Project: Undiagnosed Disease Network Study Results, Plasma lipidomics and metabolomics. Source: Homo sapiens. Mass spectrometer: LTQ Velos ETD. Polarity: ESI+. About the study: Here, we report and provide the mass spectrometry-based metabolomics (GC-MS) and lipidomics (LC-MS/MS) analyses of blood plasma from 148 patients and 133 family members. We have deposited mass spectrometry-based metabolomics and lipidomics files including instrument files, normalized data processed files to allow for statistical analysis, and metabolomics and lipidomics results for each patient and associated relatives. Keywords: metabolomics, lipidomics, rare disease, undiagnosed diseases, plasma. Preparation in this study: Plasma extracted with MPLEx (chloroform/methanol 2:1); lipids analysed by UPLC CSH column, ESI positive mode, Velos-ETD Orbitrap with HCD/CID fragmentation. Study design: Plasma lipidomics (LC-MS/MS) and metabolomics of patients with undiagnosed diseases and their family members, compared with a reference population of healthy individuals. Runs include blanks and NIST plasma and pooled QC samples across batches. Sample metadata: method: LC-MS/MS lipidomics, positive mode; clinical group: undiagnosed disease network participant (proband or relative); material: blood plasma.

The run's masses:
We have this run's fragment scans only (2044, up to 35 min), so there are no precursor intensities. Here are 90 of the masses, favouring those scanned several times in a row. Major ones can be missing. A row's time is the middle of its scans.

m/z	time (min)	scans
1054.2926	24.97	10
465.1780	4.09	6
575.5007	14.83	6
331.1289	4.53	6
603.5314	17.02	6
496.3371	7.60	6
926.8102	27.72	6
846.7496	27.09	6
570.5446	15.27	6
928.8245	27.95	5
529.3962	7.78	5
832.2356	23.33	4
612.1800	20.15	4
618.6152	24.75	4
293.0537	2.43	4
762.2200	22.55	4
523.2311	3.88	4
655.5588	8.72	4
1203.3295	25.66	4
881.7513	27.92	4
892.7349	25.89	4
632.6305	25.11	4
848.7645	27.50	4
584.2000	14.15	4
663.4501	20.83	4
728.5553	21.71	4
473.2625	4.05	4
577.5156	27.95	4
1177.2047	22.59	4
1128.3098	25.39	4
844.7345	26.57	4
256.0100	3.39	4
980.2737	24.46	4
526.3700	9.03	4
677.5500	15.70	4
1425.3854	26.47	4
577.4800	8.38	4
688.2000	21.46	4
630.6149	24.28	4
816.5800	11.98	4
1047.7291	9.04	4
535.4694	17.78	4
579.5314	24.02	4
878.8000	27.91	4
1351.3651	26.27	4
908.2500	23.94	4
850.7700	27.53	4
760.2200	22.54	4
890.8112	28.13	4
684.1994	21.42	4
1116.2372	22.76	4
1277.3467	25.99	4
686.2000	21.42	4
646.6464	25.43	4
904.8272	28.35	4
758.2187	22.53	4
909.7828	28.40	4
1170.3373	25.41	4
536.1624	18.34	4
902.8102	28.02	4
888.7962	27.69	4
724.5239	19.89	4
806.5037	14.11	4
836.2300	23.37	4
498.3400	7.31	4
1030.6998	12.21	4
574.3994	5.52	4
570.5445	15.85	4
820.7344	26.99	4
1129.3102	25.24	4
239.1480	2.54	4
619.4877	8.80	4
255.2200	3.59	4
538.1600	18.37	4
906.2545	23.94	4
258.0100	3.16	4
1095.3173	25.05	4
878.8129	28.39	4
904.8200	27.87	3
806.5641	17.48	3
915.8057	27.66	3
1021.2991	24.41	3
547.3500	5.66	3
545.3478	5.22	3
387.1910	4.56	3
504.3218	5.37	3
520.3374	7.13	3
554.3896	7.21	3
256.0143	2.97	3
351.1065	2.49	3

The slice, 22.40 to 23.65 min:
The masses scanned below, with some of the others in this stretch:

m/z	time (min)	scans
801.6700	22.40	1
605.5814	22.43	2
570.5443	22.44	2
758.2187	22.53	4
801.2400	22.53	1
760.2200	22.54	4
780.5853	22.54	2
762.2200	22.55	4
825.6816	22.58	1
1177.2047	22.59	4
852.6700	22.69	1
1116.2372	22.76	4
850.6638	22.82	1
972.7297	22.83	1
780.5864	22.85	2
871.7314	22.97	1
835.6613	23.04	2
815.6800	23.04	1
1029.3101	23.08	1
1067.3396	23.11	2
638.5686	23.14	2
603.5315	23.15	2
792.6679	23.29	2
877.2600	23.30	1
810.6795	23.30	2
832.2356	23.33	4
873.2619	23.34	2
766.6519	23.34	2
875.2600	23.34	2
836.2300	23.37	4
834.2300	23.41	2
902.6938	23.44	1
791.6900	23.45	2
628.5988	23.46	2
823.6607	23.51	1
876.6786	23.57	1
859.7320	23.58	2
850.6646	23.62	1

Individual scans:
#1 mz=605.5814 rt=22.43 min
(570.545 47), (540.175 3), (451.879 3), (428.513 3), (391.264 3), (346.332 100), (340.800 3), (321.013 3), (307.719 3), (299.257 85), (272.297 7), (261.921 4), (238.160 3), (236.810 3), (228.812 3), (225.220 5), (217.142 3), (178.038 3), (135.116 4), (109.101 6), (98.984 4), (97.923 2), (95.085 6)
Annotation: Precursor loses H2O + NH3 to 570.545. Fragments with one fitting formula: 109.101 C8H13+, 95.085 C7H11+. No formula scored well. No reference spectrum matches.

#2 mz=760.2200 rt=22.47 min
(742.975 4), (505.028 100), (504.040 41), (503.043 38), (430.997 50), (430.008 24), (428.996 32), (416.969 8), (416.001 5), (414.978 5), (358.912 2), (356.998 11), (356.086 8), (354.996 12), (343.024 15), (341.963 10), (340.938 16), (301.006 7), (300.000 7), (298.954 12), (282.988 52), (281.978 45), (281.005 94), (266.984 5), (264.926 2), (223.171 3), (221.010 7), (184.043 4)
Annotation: Reads as siloxane background ion. This scan alone may not settle the call.

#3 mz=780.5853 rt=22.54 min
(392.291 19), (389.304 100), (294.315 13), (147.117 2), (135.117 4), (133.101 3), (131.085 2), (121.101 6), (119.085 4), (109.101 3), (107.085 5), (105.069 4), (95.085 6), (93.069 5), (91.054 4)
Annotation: The ion is C45H83NO7P+. Class: Glycerophospholipids.
Fragment ions: 93.069 C7H9+; 95.085 C7H11+; 107.085 C8H11+; 119.085 C9H11+; 121.101 C9H13+; 294.315 C20H40N+; 389.304 C25H41O3+; 392.291 C20H43NO4P+

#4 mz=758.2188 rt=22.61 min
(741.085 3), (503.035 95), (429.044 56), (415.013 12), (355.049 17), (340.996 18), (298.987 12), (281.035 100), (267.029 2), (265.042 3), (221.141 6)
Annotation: Reads as siloxane background ion. This scan alone may not settle the call.

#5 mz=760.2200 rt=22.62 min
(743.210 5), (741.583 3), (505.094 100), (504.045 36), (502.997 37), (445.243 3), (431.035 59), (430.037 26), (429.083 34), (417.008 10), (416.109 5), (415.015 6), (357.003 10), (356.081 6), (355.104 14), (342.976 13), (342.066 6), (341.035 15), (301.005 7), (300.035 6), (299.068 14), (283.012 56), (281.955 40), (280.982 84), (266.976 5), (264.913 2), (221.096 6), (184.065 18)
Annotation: Reads as siloxane background ion. This scan alone may not settle the call.

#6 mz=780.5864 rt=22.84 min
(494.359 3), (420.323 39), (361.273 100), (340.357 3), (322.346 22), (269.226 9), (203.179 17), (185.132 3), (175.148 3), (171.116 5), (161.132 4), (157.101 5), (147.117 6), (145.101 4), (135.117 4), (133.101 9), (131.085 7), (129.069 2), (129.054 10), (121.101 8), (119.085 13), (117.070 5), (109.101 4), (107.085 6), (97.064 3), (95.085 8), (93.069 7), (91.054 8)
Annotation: The ion is C45H83NO7P+. Class: Glycerophospholipids.
Fragment ions: 91.054 C7H7+; 93.069 C7H9+; 95.085 C7H11+; 107.085 C8H11+; 117.070 C9H9+; 119.085 C9H11+; 121.101 C9H13+; 129.054 C6H9O3+; 131.085 C10H11+; 133.101 C10H13+; 135.117 C10H15+; 147.117 C11H15+; 157.101 C12H13+; 161.132 C12H17+; 171.116 C13H15+; 203.179 C15H23+; 269.226 C20H29+; 322.346 C22H44N+; 361.273 C23H37O3+; 420.323 C22H47NO4P+

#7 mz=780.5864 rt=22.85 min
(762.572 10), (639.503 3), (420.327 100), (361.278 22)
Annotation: The ion is C45H83NO7P+.

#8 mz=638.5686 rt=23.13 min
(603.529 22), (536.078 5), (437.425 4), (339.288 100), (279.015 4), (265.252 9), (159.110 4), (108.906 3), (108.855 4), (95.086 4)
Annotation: The fragments point to diacylglycerol: DG 18:1_18:1, C39H72O5, [M+NH4]+. Double-bond positions are not determined.
Fragment ions: 95.086 C7H11+; 265.252 C18H33O+; 339.288 C21H39O3+

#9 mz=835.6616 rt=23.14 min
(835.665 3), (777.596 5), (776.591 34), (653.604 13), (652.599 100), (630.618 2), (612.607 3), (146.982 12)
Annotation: Lipid SM 42:2;O2 (C47H93N2O6P, [M+Na]+); chains and positions are not fixed.
Fragment ions: 146.982 C2H5NaO4P+; 776.591 C44H84NNaO6P+; 835.665 C47H93N2NaO6P+ (precursor)

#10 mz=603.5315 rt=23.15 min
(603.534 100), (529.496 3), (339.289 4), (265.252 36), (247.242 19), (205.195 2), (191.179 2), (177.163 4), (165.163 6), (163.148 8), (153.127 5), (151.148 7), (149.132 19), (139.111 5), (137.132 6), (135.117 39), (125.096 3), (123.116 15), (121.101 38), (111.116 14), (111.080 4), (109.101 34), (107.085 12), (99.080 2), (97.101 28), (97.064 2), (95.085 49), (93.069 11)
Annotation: The ion is C39H71O4+. Class: Glycerolipids.
Fragment ions: 93.069 C7H9+; 95.085 C7H11+; 97.064 C6H9O+; 97.101 C7H13+; 99.080 C6H11O+; 107.085 C8H11+; 109.101 C8H13+; 111.080 C7H11O+; 111.116 C8H15+; 121.101 C9H13+; 123.116 C9H15+; 125.096 C8H13O+; 135.117 C10H15+; 137.132 C10H17+; 139.111 C9H15O+; 149.132 C11H17+; 151.148 C11H19+; 153.127 C10H17O+; 163.148 C12H19+; 165.163 C12H21+; 177.163 C13H21+; 191.179 C14H23+; 205.195 C15H25+; 247.242 C18H31+; 265.252 C18H33O+; 339.289 C21H39O3+; 529.496 C36H65O2+; 603.534 C39H71O4+ (precursor)

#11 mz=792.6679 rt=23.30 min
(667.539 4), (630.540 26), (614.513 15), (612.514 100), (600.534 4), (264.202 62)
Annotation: The ion is C48H90NO7+. This scan alone may not settle the call.

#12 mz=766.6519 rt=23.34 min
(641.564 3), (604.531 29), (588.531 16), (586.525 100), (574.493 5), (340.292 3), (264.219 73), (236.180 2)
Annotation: Tentative composition C46H88NO7+. This scan alone may not settle the call.

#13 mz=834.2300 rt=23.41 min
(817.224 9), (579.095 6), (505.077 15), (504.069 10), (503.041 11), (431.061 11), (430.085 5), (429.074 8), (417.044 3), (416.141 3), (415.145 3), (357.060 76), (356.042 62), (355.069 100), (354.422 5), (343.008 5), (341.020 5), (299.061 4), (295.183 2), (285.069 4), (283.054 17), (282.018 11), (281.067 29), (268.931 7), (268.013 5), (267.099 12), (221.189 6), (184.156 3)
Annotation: Reads as siloxane background ion. This scan alone may not settle the call.

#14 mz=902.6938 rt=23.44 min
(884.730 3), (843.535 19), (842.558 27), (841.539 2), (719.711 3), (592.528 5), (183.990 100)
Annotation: Tentative composition C54H97NO7P+. This scan alone may not settle the call. Much of the strong signal is not assigned to this ion.

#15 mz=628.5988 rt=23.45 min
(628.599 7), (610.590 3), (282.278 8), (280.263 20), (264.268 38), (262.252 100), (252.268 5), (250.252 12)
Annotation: Lipid: Cer 42:3;O2 (C42H79NO3, [M+H-H2O]+).
Fragment ions: 250.252 C17H32N+; 252.268 C17H34N+; 262.252 C18H32N+; 264.268 C18H34N+; 280.263 C18H34NO+; 282.278 C18H36NO+; 628.599 C42H78NO2+ (precursor)

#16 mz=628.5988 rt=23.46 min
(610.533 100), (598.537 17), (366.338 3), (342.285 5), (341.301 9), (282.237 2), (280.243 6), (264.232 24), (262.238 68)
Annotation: The ion is C42H78NO2+. This scan alone may not settle the call. Much of the strong signal is not assigned to this ion.

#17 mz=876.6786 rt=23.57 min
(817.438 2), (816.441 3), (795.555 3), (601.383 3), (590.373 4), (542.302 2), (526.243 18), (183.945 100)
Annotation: Tentative composition C52H95NO7P+. This scan alone may not settle the call. Much of the strong signal is not assigned to this ion.

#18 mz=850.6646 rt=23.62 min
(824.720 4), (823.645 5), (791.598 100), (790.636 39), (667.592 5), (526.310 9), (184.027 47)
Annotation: The ion is C50H93NO7P+. This scan alone may not settle the call.

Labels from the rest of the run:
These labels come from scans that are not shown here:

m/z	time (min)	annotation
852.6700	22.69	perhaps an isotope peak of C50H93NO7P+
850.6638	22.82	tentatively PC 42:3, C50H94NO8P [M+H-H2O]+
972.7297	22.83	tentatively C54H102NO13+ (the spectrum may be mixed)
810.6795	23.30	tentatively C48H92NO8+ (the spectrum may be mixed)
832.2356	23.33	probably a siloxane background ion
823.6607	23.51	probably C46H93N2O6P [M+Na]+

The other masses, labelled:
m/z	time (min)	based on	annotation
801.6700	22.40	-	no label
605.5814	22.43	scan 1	no label
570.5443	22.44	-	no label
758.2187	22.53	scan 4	probably a siloxane background ion
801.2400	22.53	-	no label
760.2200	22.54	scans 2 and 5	probably a siloxane background ion
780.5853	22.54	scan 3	C45H83NO7P+
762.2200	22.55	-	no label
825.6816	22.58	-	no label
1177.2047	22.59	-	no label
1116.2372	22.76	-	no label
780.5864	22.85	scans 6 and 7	C45H83NO7P+
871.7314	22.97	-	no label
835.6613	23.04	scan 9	SM 42:2;O2, C47H93N2O6P [M+Na]+
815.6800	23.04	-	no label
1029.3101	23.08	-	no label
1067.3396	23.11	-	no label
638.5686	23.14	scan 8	DG 18:1_18:1, C39H72O5 [M+NH4]+
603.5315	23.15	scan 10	C39H71O4+
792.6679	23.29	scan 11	probably C48H90NO7+
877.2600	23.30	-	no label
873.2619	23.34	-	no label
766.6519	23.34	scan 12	tentatively C46H88NO7+
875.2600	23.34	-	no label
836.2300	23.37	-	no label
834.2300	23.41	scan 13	probably a siloxane background ion
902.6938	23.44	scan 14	tentatively C54H97NO7P+ (the spectrum may be mixed)
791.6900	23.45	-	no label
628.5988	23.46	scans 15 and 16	Cer 42:3;O2, C42H79NO3 [M+H-H2O]+
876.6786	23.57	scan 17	tentatively C52H95NO7P+ (the spectrum may be mixed)
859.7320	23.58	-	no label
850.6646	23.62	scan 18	probably C50H93NO7P+